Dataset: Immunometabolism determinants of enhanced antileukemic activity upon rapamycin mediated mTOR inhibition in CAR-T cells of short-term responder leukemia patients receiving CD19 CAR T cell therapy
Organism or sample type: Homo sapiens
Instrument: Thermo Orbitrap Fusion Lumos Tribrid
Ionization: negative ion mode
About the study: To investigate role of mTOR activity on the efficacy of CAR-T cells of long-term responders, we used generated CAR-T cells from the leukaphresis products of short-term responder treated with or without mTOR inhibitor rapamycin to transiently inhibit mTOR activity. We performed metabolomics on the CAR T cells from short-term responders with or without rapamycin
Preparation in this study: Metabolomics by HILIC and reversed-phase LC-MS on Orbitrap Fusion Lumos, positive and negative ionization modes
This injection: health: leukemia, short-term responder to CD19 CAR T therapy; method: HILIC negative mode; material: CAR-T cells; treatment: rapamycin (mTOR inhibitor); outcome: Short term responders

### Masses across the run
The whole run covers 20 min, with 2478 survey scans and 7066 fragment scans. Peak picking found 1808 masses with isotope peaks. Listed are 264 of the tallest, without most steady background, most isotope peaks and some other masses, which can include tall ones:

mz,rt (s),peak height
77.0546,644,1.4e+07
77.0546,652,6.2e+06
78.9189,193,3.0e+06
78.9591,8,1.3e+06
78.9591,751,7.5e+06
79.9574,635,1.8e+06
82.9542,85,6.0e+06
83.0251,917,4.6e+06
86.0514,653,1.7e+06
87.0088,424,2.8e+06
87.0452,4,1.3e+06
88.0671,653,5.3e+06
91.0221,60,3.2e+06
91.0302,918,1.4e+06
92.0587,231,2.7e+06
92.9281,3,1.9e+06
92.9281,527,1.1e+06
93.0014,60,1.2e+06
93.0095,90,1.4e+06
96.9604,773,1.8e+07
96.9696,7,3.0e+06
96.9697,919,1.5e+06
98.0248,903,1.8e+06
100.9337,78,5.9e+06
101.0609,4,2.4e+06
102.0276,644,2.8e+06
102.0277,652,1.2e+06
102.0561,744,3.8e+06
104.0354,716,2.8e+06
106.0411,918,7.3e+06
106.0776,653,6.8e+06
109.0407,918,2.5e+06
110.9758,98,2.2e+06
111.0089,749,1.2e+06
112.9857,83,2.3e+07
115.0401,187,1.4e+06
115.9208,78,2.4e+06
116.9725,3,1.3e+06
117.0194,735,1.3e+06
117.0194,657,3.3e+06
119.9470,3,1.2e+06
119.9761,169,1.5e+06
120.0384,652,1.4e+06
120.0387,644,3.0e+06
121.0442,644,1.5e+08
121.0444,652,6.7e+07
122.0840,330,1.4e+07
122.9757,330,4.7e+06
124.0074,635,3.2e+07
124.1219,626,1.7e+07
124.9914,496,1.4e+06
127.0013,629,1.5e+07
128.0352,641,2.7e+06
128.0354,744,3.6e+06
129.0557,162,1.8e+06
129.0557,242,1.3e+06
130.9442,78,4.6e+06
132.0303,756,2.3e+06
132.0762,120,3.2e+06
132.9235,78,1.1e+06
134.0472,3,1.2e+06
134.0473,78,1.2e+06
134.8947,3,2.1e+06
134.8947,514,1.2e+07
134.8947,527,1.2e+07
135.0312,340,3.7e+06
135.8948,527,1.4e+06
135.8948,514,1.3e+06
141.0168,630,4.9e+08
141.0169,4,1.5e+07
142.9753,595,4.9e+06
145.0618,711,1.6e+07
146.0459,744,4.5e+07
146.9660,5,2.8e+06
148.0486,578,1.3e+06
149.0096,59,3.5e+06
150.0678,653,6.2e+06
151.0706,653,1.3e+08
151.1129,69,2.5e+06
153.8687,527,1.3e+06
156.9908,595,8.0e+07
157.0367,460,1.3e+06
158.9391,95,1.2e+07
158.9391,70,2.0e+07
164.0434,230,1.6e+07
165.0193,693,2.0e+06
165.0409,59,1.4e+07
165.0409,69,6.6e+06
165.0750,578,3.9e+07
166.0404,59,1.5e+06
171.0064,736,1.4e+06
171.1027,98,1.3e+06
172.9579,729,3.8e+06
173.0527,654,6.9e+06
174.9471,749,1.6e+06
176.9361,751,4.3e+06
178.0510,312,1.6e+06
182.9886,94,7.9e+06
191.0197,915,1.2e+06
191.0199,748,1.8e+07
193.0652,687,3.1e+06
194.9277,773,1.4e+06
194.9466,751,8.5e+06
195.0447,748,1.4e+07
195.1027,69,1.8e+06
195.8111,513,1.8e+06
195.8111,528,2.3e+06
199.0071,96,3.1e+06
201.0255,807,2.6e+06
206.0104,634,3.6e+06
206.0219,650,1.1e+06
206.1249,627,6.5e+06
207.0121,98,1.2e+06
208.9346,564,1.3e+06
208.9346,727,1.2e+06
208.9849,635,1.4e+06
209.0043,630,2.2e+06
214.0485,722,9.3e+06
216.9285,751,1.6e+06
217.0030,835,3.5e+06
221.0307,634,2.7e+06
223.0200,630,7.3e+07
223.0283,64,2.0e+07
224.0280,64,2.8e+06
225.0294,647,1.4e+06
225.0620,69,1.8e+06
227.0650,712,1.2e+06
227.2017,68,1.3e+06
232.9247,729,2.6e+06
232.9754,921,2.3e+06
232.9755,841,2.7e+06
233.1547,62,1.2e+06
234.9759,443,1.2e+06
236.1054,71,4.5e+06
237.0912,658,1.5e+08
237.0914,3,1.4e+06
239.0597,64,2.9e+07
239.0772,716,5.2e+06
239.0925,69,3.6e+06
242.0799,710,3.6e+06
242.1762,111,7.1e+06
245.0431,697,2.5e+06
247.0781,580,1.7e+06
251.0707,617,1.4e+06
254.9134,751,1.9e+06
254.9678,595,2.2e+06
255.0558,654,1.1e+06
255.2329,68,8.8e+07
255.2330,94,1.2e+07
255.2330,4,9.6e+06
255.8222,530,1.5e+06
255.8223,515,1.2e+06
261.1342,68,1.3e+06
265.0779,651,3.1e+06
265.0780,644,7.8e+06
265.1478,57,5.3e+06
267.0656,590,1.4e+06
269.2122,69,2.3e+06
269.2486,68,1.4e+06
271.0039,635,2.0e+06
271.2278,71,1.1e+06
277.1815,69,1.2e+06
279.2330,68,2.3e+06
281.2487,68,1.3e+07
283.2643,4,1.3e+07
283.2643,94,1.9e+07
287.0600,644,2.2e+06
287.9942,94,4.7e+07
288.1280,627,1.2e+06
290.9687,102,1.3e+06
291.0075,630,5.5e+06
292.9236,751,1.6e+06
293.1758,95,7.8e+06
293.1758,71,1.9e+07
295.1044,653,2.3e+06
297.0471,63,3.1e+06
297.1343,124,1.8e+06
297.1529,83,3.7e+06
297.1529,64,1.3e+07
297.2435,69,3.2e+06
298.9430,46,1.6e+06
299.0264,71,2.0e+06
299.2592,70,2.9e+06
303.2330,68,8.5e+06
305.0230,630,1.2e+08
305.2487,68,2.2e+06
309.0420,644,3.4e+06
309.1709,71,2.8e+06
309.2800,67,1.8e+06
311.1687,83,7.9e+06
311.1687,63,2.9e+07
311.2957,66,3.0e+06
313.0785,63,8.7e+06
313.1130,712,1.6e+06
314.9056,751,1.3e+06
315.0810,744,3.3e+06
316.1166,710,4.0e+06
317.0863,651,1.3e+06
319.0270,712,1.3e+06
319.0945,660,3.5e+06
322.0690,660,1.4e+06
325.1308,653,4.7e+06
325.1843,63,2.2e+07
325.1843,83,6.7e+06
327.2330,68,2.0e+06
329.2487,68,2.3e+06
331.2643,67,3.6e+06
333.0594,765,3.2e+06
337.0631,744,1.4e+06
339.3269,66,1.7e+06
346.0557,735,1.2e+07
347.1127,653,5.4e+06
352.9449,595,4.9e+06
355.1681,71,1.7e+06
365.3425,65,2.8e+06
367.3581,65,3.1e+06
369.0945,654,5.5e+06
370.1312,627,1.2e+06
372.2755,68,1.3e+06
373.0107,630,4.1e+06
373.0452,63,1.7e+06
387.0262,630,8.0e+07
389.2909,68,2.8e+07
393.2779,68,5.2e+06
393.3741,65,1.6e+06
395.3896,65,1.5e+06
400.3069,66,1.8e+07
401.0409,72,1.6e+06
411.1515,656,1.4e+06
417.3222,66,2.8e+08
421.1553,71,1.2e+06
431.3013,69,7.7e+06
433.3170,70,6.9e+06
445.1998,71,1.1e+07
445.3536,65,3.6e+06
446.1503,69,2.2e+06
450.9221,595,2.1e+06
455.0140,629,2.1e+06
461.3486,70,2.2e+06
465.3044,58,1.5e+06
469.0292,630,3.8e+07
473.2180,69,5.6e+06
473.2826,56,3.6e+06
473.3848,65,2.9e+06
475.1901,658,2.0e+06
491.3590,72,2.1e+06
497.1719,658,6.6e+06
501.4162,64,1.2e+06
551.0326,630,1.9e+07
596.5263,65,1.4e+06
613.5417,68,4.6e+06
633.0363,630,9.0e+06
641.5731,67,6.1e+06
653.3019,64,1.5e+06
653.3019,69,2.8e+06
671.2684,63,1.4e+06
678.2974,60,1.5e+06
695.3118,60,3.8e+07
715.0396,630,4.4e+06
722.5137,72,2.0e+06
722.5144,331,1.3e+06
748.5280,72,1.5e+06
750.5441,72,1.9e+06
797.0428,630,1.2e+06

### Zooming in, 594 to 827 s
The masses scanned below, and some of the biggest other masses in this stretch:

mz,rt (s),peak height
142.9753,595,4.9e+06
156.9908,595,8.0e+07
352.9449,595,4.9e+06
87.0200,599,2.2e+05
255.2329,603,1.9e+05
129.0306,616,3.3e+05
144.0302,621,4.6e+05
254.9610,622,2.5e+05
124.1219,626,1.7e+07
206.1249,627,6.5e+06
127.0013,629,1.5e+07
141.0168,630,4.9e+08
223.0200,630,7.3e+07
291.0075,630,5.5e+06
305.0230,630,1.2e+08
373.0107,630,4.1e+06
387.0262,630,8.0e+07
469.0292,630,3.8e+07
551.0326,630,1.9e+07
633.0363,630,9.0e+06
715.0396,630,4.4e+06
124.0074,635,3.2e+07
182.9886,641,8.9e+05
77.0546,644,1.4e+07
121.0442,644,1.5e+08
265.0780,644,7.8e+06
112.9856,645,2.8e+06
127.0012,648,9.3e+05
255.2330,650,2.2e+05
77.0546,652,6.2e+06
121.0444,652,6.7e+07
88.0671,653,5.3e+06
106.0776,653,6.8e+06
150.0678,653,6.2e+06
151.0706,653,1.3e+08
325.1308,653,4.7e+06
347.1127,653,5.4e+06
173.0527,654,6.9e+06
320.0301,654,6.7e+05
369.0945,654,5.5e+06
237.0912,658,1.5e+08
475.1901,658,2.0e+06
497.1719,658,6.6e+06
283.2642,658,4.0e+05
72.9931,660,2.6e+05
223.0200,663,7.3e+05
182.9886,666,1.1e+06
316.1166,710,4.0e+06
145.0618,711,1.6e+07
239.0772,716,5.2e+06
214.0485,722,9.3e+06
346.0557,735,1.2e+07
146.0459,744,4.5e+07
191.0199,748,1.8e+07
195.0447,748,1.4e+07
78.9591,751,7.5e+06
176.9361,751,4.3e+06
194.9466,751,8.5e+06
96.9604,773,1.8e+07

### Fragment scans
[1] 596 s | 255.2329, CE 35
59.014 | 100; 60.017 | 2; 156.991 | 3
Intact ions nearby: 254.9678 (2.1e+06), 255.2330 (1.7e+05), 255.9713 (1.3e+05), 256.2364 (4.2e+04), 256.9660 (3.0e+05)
Likely formula C16H32O2 ([M-H]-, ion C16H31O2-). Confidence 0.94. Class: Fatty Acyls.
Peaks: 59.014 = C2H3O2- (loss of C14H28)

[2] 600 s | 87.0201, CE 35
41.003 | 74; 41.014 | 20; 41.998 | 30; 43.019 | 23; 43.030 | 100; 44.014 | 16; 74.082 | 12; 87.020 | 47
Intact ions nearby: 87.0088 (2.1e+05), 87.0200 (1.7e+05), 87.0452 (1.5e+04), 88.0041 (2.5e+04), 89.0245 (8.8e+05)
Composition C2H3N2O2-; not identified further. Confidence 0.99. Class: Carboxylic acids and derivatives.
Peaks: 41.998 = CNO- (loss of CH3NO); 44.014 = CH2NO- (loss of HNCO); 87.020 = C2H3N2O2- (precursor)

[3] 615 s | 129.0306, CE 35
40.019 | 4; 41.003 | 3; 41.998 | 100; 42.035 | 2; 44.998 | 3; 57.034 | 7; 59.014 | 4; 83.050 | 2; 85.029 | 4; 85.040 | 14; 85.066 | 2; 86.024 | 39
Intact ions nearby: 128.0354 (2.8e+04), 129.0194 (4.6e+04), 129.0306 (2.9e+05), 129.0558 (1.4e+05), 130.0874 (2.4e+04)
Composition C4H5N2O3-; not identified further. Confidence 1.00. Class: Carboxylic acids and derivatives.
Peaks: 40.019 = C2H2N- (loss of C2H3NO3); 41.998 = CNO- (loss of C3H5NO2); 57.034 = C3H5O- (loss of CN2O2); 59.014 = C2H3O2- (loss of C2H2N2O); 85.040 = C3H5N2O- (loss of CO2); 86.024 = C3H4NO2- (loss of HNCO)

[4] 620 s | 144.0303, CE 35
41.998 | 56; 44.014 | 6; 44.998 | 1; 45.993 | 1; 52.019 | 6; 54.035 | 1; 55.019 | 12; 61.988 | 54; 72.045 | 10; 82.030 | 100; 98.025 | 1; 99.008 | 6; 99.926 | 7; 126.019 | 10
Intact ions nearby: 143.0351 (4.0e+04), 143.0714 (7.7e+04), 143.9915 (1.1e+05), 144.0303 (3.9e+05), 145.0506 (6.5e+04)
Composition C5H6NO4-; not identified further. Confidence 1.00.
Peaks: 41.998 = CNO- (loss of C4H6O3); 44.014 = CH2NO- (loss of C4H4O3); 52.019 = C3H2N- (loss of C2H4O4); 55.019 = C3H3O- (loss of C2H3NO3); 72.045 = C3H6NO- (loss of C2O3); 82.030 = C4H4NO- (loss of CH2O3); 99.008 = C4H3O3- (loss of CH3NO); 126.019 = C5H4NO3- (loss of H2O)

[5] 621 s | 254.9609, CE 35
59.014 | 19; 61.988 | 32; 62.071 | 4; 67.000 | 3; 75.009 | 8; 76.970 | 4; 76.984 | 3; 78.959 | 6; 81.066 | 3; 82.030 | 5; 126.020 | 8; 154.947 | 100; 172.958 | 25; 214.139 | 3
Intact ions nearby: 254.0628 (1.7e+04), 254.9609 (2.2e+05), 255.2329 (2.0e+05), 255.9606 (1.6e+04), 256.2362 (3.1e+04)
Reads as inorganic or metal-containing ion. Confidence 0.80. The spectrum may be mixed.

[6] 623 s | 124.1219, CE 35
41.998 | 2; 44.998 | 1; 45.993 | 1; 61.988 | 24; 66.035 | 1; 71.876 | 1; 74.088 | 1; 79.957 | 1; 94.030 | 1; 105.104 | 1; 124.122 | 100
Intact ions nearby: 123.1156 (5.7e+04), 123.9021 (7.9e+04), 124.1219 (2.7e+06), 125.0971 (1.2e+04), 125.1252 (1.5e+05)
Reads as inorganic or metal-containing ion. This scan alone may not settle the call. Confidence 0.78.

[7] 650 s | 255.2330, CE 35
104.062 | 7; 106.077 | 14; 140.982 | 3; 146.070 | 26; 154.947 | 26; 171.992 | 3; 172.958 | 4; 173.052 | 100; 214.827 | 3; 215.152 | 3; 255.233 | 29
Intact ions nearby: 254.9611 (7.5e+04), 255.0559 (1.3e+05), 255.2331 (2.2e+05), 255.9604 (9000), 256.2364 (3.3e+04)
Composition C16H31O2-; not identified further. This scan alone may not settle the call. Much of the strong signal is not assigned to this ion.

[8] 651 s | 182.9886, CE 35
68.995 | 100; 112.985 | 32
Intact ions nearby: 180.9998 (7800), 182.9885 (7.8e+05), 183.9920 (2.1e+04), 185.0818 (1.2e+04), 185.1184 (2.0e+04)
Composition C3HF6O2-; not identified further. This scan alone may not settle the call. Confidence 0.97.
Peaks: 68.995 = CF3- (loss of C2HF3O2); 112.985 = C2F3O2- (loss of CHF3)

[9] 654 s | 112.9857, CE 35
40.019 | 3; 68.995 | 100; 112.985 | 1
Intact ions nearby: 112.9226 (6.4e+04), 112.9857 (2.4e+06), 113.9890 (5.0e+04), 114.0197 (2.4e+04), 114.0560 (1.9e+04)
[M-H]- of C2HF3O2; best candidate, uncertain: Trifluoroacetic acid, O=C(O)C(F)(F)F. Confidence 0.60. Class: Carboxylic acids and derivatives.
Peaks: 68.995 = CF3- (loss of CO2); 112.985 = C2F3O2- (precursor)
Candidates for C2HF3O2 [M-H]-, with the chance of each: Trifluoroacetic acid, O=C(O)C(F)(F)F, p=60%; 2,2-difluoro-2-hydroxyacetyl fluoride, O=C(F)C(O)(F)F, p=9%; 3,3,4-trifluorodioxetane, FC1OOC1(F)F, p=3%; none of these, p=28%

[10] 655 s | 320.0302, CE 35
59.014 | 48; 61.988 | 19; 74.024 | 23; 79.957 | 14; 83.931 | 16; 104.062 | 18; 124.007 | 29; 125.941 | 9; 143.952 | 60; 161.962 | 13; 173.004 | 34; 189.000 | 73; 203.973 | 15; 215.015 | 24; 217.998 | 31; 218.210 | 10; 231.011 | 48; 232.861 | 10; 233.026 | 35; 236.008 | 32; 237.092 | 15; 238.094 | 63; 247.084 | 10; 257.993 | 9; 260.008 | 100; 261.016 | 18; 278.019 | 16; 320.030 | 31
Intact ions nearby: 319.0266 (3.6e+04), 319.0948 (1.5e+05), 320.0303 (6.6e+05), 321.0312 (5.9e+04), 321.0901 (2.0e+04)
Losses from the precursor: C2H2O to 278.019, C2H4O2 to 260.008. Low-mass fragments fit 59.014 C2H3O2-. No confident formula. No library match.

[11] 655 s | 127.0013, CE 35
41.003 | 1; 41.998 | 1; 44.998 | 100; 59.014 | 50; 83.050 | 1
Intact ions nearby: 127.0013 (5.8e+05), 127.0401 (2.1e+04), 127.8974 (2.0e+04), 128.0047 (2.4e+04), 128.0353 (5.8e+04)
Likely salt cluster ion: C3H4O4Na-. Confidence 0.97.

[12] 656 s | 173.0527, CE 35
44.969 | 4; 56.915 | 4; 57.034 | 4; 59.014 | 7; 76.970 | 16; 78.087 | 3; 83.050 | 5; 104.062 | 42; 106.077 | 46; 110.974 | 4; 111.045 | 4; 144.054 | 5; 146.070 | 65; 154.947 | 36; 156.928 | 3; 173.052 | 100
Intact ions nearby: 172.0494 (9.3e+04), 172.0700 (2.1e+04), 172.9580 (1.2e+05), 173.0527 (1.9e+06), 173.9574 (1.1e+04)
Low-mass fragments fit 111.045 C6H7O2-, 59.014 C2H3O2-. No confident formula. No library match.

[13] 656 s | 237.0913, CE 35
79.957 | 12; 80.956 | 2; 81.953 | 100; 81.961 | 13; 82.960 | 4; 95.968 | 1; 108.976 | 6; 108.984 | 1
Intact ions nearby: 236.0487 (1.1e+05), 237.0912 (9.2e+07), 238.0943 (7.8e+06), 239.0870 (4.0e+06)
Reads as inorganic or metal-containing ion. Confidence 0.80.

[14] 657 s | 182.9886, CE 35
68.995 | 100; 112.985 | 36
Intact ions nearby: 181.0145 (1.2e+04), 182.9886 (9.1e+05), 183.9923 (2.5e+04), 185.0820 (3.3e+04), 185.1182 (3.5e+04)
Composition C3HF6O2-; not identified further. This scan alone may not settle the call. Confidence 0.93.
Peaks: 68.995 = CF3- (loss of C2HF3O2); 112.985 = C2F3O2- (loss of CHF3)

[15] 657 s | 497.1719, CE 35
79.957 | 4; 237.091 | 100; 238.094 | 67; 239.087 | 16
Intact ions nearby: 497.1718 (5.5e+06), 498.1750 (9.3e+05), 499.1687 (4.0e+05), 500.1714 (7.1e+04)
Tentative composition C16H34N4NaO8S2-. Another ion of the same compound would help confirm this. Confidence 0.82.
Peaks: 238.094 = C9H20NO2S2-

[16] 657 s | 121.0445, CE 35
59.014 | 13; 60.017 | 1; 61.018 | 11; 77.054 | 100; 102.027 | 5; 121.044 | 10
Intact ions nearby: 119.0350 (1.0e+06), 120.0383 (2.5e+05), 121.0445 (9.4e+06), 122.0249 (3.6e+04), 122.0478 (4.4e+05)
Losses from the precursor: CO2 to 77.054. No confident formula. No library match.

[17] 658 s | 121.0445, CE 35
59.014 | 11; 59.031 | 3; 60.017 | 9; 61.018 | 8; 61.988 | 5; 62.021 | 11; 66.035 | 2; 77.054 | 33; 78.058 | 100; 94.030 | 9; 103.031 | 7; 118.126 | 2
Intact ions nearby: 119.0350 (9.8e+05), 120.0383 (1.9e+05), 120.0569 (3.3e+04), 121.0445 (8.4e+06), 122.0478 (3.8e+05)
Losses from the precursor: CO2 to 77.054. No confident formula. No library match.

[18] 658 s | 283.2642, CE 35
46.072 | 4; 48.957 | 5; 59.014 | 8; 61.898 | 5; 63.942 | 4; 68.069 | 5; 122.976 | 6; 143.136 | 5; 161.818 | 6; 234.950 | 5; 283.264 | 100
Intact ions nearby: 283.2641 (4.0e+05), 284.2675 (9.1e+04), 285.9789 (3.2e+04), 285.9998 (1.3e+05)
Likely formula C18H36O2 ([M-H]-, ion C18H35O2-).

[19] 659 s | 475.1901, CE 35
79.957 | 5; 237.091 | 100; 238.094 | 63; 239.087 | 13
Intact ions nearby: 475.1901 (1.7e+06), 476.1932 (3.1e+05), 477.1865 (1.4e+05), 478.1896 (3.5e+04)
Tentative composition C16H35N4O8S2-. Confidence 0.87.
Peaks: 238.094 = C9H20NO2S2-

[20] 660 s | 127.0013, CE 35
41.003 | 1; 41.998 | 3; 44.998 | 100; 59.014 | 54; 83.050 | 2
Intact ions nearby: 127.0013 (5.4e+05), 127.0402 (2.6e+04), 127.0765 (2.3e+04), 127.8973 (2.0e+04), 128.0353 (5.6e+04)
Likely salt cluster ion: C3H4O4Na-. Confidence 0.97.

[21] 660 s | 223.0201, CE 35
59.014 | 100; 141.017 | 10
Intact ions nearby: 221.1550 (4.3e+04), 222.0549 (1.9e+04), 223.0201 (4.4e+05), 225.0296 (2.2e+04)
Likely salt cluster ion: C6H9O6Na2-. Confidence 0.97.

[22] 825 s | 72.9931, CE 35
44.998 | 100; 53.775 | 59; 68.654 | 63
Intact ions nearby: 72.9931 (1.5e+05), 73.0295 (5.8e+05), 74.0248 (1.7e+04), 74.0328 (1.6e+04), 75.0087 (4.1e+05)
Composition C2HO3-; not identified further. Possibly formed in the source. The spectrum may be mixed.

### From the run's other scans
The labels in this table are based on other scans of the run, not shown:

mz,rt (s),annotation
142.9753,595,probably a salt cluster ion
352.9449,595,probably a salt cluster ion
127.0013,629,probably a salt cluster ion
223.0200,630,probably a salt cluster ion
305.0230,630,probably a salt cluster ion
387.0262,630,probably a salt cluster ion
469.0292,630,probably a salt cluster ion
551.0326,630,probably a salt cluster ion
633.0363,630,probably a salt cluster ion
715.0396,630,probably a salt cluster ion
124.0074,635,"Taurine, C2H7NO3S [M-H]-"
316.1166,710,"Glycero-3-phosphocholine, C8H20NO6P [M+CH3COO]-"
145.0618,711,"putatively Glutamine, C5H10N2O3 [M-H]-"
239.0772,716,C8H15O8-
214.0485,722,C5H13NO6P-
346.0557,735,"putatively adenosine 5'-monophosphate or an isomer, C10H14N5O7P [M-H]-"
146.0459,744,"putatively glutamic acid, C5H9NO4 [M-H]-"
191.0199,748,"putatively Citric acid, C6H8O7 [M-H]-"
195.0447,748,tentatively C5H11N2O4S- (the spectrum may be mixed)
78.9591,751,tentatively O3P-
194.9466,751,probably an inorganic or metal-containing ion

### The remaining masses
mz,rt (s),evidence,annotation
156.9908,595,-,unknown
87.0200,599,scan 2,C2H3N2O2-
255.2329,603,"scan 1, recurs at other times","probably C16H32O2 [M-H]- (perhaps background, or a peak's tail)"
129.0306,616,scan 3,C4H5N2O3-
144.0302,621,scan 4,C5H6NO4-
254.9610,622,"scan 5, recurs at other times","probably an inorganic or metal-containing ion (perhaps background, or a peak's tail)"
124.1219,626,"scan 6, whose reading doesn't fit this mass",unknown
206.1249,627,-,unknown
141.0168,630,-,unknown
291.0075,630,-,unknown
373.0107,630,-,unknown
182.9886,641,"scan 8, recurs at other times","probably C3HF6O2- (perhaps background, or a peak's tail)"
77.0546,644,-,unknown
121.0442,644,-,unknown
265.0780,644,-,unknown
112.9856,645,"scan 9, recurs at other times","tentatively Trifluoroacetic acid, C2HF3O2 [M-H]-, usually a lab contaminant (perhaps background, or a peak's tail)"
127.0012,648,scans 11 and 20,probably a salt cluster ion
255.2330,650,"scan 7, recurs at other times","probably C16H31O2- (the spectrum may be mixed) (perhaps background, or a peak's tail)"
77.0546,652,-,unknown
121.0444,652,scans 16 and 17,unknown
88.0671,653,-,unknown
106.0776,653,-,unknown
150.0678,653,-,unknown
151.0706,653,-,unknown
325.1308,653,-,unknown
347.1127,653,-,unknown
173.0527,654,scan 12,unknown
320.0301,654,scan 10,unknown
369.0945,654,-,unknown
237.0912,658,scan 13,probably an inorganic or metal-containing ion
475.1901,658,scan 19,tentatively C16H35N4O8S2-
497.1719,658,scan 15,tentatively C16H34N4NaO8S2-
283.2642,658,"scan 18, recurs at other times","probably C18H36O2 [M-H]- (perhaps background, or a peak's tail)"
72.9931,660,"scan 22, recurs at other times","probably C2HO3- (the spectrum may be mixed) (perhaps background, or a peak's tail)"
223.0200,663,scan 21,probably a salt cluster ion
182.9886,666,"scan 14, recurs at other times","probably C3HF6O2- (perhaps background, or a peak's tail)"
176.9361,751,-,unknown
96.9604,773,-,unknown